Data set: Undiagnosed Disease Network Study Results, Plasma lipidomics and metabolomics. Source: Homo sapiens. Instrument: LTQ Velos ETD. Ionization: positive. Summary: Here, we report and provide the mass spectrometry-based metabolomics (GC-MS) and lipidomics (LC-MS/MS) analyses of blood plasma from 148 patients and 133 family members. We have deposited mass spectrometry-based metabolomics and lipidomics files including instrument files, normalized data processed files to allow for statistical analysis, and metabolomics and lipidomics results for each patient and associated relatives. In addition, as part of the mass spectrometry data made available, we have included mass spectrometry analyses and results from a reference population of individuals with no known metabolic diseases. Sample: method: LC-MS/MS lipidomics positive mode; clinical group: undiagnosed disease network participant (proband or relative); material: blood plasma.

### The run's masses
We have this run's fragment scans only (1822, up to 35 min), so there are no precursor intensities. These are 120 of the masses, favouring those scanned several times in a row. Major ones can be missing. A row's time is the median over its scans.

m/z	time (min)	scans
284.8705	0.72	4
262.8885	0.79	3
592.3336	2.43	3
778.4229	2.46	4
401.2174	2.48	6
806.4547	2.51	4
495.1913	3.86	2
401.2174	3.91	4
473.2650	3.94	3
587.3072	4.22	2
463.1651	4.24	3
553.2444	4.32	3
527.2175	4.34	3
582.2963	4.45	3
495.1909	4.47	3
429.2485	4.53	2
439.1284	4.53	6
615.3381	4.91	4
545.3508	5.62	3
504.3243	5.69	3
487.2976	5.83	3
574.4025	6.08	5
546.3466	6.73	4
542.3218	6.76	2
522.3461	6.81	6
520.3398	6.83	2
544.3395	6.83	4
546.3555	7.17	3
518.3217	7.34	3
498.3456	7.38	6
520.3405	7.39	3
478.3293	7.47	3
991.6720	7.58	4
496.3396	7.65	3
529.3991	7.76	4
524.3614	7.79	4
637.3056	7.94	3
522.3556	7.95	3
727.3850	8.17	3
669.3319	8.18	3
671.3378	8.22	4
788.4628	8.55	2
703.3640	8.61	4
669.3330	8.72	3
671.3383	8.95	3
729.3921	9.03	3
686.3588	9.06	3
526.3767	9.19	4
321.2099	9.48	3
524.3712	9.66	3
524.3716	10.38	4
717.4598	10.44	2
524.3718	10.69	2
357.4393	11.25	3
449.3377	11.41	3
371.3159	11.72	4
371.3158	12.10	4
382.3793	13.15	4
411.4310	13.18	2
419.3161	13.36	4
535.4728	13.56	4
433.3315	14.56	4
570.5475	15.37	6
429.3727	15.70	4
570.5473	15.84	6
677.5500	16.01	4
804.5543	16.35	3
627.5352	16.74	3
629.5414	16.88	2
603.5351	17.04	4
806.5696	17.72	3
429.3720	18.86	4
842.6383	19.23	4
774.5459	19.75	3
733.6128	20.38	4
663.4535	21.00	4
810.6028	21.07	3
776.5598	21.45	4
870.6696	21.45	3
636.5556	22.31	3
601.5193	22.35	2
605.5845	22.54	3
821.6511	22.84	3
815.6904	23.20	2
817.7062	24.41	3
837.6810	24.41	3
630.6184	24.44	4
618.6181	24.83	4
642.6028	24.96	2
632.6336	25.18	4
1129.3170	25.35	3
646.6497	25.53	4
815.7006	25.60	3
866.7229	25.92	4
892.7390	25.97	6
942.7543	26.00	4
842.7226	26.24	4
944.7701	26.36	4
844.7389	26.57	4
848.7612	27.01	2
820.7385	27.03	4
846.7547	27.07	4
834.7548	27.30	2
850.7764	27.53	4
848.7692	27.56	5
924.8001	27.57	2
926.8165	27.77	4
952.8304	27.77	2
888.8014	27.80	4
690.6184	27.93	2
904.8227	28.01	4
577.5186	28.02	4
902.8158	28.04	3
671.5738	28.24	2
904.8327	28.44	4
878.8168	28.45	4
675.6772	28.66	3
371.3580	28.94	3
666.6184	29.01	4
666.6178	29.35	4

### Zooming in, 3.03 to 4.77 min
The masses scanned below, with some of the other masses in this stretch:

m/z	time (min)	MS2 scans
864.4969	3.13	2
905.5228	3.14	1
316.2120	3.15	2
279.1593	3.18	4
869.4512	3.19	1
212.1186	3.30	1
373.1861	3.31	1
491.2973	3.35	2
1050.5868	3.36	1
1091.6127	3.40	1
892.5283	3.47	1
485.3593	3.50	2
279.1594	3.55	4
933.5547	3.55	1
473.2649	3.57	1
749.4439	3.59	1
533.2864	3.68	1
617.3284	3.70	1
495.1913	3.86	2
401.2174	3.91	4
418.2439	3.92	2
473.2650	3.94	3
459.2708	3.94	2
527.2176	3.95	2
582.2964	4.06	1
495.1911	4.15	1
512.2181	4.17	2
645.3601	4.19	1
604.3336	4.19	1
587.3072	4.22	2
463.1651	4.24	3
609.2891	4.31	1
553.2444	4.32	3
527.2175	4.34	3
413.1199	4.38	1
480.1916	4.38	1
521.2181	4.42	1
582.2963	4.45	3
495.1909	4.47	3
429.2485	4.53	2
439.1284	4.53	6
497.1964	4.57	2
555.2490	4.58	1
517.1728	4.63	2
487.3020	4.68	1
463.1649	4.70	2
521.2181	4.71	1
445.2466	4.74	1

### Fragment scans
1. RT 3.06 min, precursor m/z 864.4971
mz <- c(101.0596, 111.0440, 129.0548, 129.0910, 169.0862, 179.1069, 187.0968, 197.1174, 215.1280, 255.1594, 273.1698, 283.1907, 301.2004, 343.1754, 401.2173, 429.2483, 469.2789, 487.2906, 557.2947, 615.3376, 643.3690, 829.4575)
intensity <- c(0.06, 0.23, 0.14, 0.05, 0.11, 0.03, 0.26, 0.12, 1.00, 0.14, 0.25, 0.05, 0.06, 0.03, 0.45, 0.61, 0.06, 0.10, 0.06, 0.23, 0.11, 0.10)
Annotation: By mass alone: 129.0910 C7H13O2+, 129.0548 C6H9O3+, 111.0440 C6H7O2+, 101.0596 C5H9O2+.

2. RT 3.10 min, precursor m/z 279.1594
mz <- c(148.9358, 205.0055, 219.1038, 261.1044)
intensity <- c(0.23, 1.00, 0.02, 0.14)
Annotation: The ion is C16H23O4+. This scan alone may not settle the call. Much of the strong signal is not assigned to this ion.

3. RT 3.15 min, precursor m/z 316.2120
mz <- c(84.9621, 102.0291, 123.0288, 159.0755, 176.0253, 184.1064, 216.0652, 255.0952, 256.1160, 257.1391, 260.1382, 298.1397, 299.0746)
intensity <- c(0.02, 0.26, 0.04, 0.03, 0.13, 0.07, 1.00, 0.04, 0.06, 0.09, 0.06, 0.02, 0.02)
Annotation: Ion formula probably C16H30NO5+. This scan alone may not settle the call. Much of the strong signal is not assigned to this ion.

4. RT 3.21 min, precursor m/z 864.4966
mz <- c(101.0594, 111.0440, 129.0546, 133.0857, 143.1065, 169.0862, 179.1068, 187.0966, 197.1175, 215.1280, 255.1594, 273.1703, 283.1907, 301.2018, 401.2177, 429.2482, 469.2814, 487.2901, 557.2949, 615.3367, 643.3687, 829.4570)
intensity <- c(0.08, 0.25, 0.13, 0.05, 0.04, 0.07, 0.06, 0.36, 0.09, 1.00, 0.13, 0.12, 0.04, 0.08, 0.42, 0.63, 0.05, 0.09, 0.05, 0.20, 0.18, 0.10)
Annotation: By mass alone: 129.0546 C6H9O3+, 111.0440 C6H7O2+.

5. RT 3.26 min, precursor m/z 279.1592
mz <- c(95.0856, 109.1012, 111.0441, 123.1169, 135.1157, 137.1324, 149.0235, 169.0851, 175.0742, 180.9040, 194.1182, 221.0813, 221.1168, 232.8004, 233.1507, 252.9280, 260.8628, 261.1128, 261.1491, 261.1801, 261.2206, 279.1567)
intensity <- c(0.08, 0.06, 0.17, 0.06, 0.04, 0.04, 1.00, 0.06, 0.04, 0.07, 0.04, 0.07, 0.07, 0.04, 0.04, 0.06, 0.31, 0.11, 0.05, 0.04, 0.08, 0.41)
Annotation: C16H23O4+; most likely C16H22O4 as [M+H]+. No structure assigned. Class: Benzene and substituted derivatives.
Peaks:
95.0856 = C7H11+ loss of C9H12O4
109.1012 = C8H13+ loss of C8H10O4
111.0441 = C6H7O2+ loss of C10H16O2
123.1169 = C9H15+ loss of C7H8O4
149.0235 = C8H5O3+ loss of C8H18O
169.0851 = C9H13O3+ loss of C7H10O
221.0813 = C12H13O4+ loss of C4H10
221.1168 = C13H17O3+ loss of C3H6O
261.1491 = C16H21O3+ loss of H2O
279.1567 = C16H23O4+ precursor

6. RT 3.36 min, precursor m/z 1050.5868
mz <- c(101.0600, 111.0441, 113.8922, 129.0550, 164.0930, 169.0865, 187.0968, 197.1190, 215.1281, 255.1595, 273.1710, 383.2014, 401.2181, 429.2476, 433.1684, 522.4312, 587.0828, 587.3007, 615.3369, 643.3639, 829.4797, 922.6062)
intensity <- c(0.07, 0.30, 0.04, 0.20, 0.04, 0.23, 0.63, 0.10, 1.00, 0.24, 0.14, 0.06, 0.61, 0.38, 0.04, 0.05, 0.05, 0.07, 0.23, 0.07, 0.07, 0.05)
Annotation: By mass alone: 169.0865 C9H13O3+, 129.0550 C6H9O3+, 111.0441 C6H7O2+, 101.0600 C5H9O2+.

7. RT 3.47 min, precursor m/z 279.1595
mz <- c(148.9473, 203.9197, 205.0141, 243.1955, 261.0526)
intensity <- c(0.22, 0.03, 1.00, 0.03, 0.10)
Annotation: The ion is C16H23O4+. This scan alone may not settle the call. Much of the strong signal is not assigned to this ion.

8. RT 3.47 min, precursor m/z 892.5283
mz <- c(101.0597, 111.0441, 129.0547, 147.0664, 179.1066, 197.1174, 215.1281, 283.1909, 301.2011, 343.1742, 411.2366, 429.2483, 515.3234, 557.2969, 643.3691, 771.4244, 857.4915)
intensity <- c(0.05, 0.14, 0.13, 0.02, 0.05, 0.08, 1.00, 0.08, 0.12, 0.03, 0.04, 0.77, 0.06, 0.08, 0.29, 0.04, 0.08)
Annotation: Ion formula probably C44H78NO17+.
Peaks:
101.0597 = C5H9O2+
111.0441 = C6H7O2+
129.0547 = C6H9O3+
179.1066 = C11H15O2+
197.1174 = C11H17O3+
215.1281 = C11H19O4+
283.1909 = C16H27O4+
301.2011 = C16H29O5+
429.2483 = C22H37O8+
515.3234 = C27H47O9+
557.2969 = C28H45O11+
643.3691 = C33H55O12+
857.4915 = C44H73O16+ loss of H2O + NH3

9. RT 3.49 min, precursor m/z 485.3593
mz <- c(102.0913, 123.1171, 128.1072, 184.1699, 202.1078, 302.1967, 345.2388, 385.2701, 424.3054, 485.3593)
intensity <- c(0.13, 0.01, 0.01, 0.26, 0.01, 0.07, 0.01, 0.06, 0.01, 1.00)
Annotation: C26H49N2O6+; most likely C26H48N2O6 as [M+H]+. No structure assigned. Class: Piperidines.
Structure candidates for C26H48N2O6 [M+H]+, most likely first:
CC1(C)CC(OC(=O)CCC(=O)OC2CC(C)(C)N(CCO)C(C)(C)C2)CC(C)(C)N1CCO (0.49)
CCON1C(C)(C)CC(OC(=O)CCC(=O)OC2CC(C)(C)N(OCC)C(C)(C)C2)CC1(C)C (0.05)
none of these (0.46)
Peaks:
102.0913 = C5H12NO+
184.1699 = C11H22NO+
302.1967 = C15H28NO5+ loss of C11H21NO
345.2388 = C17H33N2O5+ loss of C9H16O
385.2701 = C20H37N2O5+ loss of C6H12O
485.3593 = C26H49N2O6+ precursor

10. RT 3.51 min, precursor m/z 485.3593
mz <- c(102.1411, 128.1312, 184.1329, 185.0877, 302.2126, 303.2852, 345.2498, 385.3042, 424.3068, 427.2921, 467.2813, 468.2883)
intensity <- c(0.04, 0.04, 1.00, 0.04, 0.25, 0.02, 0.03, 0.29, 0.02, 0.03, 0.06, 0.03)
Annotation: C26H49N2O6+; most likely C26H48N2O6 as [M+H]+. No structure assigned. This scan alone may not settle the call.
Structure candidates for C26H48N2O6 [M+H]+, most likely first:
CC1(C)CC(OC(=O)CCC(=O)OC2CC(C)(C)N(CCO)C(C)(C)C2)CC(C)(C)N1CCO (0.44)
CCON1C(C)(C)CC(OC(=O)CCC(=O)OC2CC(C)(C)N(OCC)C(C)(C)C2)CC1(C)C (0.05)
none of these (0.51)
Peaks:
184.1329 = C10H18NO2+

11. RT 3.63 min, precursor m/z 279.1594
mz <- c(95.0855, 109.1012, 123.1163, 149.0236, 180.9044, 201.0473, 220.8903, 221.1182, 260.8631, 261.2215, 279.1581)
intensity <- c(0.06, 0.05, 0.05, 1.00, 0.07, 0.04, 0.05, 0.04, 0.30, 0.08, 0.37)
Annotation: C16H23O4+; most likely C16H22O4 as [M+H]+. No structure assigned. Class: Benzene and substituted derivatives.
Peaks:
95.0855 = C7H11+ loss of C9H12O4
109.1012 = C8H13+ loss of C8H10O4
123.1163 = C9H15+ loss of C7H8O4
149.0236 = C8H5O3+ loss of C8H18O
221.1182 = C13H17O3+ loss of C3H6O
279.1581 = C16H23O4+ precursor

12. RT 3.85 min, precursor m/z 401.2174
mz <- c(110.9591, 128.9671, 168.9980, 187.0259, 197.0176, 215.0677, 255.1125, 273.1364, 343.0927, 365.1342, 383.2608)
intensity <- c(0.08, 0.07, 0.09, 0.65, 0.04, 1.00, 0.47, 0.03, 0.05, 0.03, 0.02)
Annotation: The ion is C20H33O8+. This scan alone may not settle the call. Much of the strong signal is not assigned to this ion.

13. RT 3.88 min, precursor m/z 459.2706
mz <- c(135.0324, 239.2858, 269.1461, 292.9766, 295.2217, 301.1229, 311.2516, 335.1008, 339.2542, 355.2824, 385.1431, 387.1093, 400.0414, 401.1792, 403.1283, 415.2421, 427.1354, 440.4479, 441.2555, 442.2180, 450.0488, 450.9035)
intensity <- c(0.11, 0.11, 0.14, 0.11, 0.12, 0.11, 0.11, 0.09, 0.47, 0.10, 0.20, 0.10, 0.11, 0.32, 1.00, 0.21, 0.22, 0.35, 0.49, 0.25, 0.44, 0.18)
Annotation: The ion is C22H39N2O8+. Another ion of the same compound would help confirm this. Much of the strong signal is not assigned to this ion.

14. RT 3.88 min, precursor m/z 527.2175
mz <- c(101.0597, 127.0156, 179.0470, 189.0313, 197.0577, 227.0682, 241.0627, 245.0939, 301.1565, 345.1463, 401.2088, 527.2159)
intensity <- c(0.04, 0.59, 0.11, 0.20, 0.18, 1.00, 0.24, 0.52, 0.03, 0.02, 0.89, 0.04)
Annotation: C22H41O10P2+; most likely C22H40O10P2 as [M+H]+. No structure assigned.
Structure candidates for C22H40O10P2 [M+H]+, most likely first:
COP(=O)(OC)OCC(CO)(CO)COP(=O)(OC)Oc1ccc(C(C)(C)C)cc1C(C)(C)C (in silico) (0.14)
none of these (0.86)
Peaks:
127.0156 = C2H8O4P+
179.0470 = C6H12O4P+
189.0313 = C7H10O4P+
197.0577 = C6H14O5P+
227.0682 = C7H16O6P+
241.0627 = C11H14O4P+
245.0939 = C11H18O4P+
401.2088 = C20H34O6P+ loss of C2H7O4P
527.2159 = C22H41O10P2+ precursor

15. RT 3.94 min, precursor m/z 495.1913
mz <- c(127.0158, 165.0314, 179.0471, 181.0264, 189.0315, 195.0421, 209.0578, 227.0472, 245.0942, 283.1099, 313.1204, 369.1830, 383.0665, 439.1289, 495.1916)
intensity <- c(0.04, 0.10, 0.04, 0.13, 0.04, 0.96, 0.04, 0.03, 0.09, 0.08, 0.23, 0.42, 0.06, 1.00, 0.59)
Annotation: Losses from the precursor: C4H8 to 439.1289. Candidate ion formulas, none certain: C21H37O9P2+, score 0.78. If right, neutral C21H36O9P2, [M+H]+. If C21H37O9P2+: assigned product ions: 439.1289 C17H29O9P2+, 383.0665 C13H21O9P2+, 369.1830 C19H30O5P+, 313.1204 C15H22O5P+, 283.1099 C14H20O4P+, 245.0942 C11H18O4P+, 195.0421 C6H12O5P+, 181.0264 C5H10O5P+, 179.0471 C6H12O4P+, 165.0314 C5H10O4P+.

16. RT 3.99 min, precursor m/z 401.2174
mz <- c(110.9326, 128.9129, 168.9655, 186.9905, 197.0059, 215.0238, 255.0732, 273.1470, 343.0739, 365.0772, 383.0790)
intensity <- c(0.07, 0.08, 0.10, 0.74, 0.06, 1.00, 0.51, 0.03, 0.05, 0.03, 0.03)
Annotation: The ion is C20H33O8+. This scan alone may not settle the call. Much of the strong signal is not assigned to this ion.

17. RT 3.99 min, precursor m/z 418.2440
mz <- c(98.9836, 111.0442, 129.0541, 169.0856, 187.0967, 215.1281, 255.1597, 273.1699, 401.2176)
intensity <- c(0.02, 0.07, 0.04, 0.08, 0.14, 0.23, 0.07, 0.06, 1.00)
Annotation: C20H36NO8+; most likely C20H32O8 as [M+NH4]+. No structure assigned.
Peaks:
111.0442 = C6H7O2+
129.0541 = C6H9O3+
169.0856 = C9H13O3+
187.0967 = C9H15O4+
215.1281 = C11H19O4+
255.1597 = C14H23O4+ loss of C6H13NO4
273.1699 = C14H25O5+ loss of C6H11NO3
401.2176 = C20H33O8+ loss of NH3

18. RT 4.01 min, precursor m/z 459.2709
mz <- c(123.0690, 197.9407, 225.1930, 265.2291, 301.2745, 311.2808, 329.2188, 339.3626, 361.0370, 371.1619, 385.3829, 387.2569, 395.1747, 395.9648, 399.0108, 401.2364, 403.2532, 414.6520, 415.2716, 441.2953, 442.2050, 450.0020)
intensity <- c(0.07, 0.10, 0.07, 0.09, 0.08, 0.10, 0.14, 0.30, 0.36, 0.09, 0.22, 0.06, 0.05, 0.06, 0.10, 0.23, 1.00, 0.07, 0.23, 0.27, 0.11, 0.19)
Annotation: Ion formula probably C22H39N2O8+. Another ion of the same compound would help confirm this. Much of the strong signal is not assigned to this ion.

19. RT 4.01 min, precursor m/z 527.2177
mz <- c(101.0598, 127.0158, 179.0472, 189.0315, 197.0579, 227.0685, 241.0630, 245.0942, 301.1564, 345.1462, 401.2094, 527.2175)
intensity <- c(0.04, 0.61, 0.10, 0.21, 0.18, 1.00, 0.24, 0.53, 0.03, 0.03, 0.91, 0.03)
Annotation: C22H41O10P2+; most likely C22H40O10P2 as [M+H]+. No structure assigned.
Structure candidates for C22H40O10P2 [M+H]+, most likely first:
COP(=O)(OC)OCC(CO)(CO)COP(=O)(OC)Oc1ccc(C(C)(C)C)cc1C(C)(C)C (in silico) (0.14)
none of these (0.86)
Peaks:
101.0598 = C5H9O2+
127.0158 = C2H8O4P+
179.0472 = C6H12O4P+
189.0315 = C7H10O4P+
197.0579 = C6H14O5P+
227.0685 = C7H16O6P+
241.0630 = C11H14O4P+
245.0942 = C11H18O4P+
401.2094 = C20H34O6P+ loss of C2H7O4P
527.2175 = C22H41O10P2+ precursor

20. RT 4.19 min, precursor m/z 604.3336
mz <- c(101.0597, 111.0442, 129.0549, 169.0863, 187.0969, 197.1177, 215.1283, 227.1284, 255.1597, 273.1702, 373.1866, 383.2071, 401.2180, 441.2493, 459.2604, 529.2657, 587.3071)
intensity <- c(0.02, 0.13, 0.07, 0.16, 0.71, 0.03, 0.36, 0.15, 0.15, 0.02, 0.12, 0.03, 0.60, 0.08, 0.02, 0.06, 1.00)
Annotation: Losses from the precursor: NH3 to 587.3071. Candidate ion formulas, none certain: C29H50NO12+, score 0.73. If right, neutral C29H46O12, [M+NH4]+. If C29H50NO12+: fragment formulas: 587.3071 C29H47O12+, 529.2657 C26H41O11+, 441.2493 C23H37O8+, 401.2180 C20H33O8+, 373.1866 C18H29O8+, 255.1597 C14H23O4+, 227.1284 C12H19O4+, 215.1283 C11H19O4+, 187.0969 C9H15O4+, 169.0863 C9H13O3+, 129.0549 C6H9O3+, 111.0442 C6H7O2+.

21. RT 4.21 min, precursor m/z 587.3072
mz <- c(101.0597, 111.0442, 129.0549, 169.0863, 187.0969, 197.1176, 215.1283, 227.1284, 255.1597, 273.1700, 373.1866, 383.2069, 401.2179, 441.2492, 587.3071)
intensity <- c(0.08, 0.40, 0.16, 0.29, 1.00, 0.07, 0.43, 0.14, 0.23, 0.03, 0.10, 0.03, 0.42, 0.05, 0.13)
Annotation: By mass alone: 129.0549 C6H9O3+, 111.0442 C6H7O2+, 101.0597 C5H9O2+. Candidate ion formulas, none certain: C29H47O12+, score 0.49.

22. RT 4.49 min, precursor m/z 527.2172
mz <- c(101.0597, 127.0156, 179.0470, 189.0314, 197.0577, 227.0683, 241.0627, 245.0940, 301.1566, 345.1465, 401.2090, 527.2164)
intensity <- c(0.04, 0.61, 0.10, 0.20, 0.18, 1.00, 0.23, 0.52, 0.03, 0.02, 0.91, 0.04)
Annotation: C22H41O10P2+; most likely C22H40O10P2 as [M+H]+. No structure assigned.
Structure candidates for C22H40O10P2 [M+H]+, most likely first:
COP(=O)(OC)OCC(CO)(CO)COP(=O)(OC)Oc1ccc(C(C)(C)C)cc1C(C)(C)C (in silico) (0.14)
none of these (0.86)
Peaks:
127.0156 = C2H8O4P+
179.0470 = C6H12O4P+
189.0314 = C7H10O4P+
197.0577 = C6H14O5P+
227.0683 = C7H16O6P+
241.0627 = C11H14O4P+
245.0940 = C11H18O4P+
401.2090 = C20H34O6P+ loss of C2H7O4P
527.2164 = C22H41O10P2+ precursor

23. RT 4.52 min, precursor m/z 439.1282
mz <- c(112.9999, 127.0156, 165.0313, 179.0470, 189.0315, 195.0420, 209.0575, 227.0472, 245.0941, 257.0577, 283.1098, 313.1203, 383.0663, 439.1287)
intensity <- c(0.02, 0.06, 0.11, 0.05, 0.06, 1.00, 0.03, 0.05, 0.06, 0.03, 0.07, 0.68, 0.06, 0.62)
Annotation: Candidate ion formulas, none certain: C17H29O9P2+, score 0.38; C22H25NaO6P+, score 0.12.

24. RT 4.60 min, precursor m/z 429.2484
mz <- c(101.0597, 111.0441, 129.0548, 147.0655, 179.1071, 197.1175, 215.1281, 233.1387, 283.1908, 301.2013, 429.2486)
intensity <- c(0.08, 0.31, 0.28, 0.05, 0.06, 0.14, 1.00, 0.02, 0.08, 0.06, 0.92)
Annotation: The ion is C22H37O8+.
Peaks:
101.0597 = C5H9O2+
111.0441 = C6H7O2+
129.0548 = C6H9O3+
147.0655 = C6H11O4+
179.1071 = C11H15O2+
197.1175 = C11H17O3+
215.1281 = C11H19O4+
283.1908 = C16H27O4+ loss of C6H10O4
301.2013 = C16H29O5+ loss of C6H8O3
429.2486 = C22H37O8+ precursor

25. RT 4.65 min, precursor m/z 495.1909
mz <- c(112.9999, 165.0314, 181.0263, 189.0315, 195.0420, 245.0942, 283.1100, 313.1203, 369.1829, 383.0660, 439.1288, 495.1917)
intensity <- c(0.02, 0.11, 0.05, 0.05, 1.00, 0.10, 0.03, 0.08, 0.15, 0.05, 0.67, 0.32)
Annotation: Losses from the precursor: C4H8 to 439.1288. Candidate ion formulas, none certain: C21H37O9P2+, score 0.85. If right, neutral C21H36O9P2, [M+H]+. If C21H37O9P2+: fragments: 439.1288 C17H29O9P2+, 383.0660 C13H21O9P2+, 369.1829 C19H30O5P+, 313.1203 C15H22O5P+, 245.0942 C11H18O4P+, 195.0420 C6H12O5P+, 189.0315 C7H10O4P+, 181.0263 C5H10O5P+, 165.0314 C5H10O4P+.

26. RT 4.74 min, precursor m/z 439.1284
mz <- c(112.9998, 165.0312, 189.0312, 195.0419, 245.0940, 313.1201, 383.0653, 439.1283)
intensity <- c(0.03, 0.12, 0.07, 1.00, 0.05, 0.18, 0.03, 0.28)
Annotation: Candidate ion formulas, none certain: C17H29O9P2+, score 0.56. If right, neutral C17H28O9P2, [M+H]+. If C17H29O9P2+: peaks explained: 313.1201 C15H22O5P+, 245.0940 C11H18O4P+, 195.0419 C6H12O5P+, 189.0312 C7H10O4P+, 165.0312 C5H10O4P+.

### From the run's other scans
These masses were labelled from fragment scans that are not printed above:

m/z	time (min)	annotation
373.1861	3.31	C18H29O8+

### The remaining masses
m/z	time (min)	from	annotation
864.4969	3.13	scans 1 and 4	unlabelled
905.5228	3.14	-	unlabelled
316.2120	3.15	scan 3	tentatively C16H30NO5+ (the spectrum may be mixed)
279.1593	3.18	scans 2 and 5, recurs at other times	probably C16H22O4 [M+H]+ (perhaps background, or a peak's tail)
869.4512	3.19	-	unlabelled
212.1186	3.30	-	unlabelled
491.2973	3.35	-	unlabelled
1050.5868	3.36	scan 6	unlabelled
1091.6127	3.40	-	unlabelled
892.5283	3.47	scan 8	tentatively C44H78NO17+
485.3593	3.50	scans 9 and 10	probably C26H48N2O6 [M+H]+
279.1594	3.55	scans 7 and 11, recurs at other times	probably C16H22O4 [M+H]+ (perhaps background, or a peak's tail)
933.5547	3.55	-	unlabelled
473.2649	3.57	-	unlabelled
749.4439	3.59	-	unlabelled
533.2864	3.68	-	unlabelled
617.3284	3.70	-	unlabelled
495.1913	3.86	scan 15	unlabelled
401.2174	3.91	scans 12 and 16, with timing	probably [M+H]+ of the molecule that gives 418.2439 (C20H32O8)
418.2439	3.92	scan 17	probably C20H32O8 [M+NH4]+
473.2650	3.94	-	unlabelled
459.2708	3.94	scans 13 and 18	probably C22H39N2O8+ (the spectrum may be mixed)
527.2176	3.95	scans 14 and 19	probably C22H40O10P2 [M+H]+
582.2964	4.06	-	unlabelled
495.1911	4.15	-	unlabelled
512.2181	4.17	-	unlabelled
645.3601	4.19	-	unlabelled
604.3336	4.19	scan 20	unlabelled
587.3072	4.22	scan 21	unlabelled
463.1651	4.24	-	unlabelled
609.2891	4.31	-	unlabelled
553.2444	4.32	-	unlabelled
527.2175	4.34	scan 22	probably C22H40O10P2 [M+H]+
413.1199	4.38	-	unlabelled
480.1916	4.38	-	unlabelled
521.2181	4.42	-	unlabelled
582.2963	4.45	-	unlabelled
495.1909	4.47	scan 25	unlabelled
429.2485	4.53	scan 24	C22H37O8+
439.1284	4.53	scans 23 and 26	unlabelled
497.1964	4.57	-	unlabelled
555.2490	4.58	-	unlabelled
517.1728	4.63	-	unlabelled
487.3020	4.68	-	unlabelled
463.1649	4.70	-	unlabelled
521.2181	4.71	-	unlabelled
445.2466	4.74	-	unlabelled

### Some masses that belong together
- At 3.92 min, 2 masses probably come from one molecule, C20H32O8: 418.2439 [M+NH4]+ and 401.2174 [M+H]+.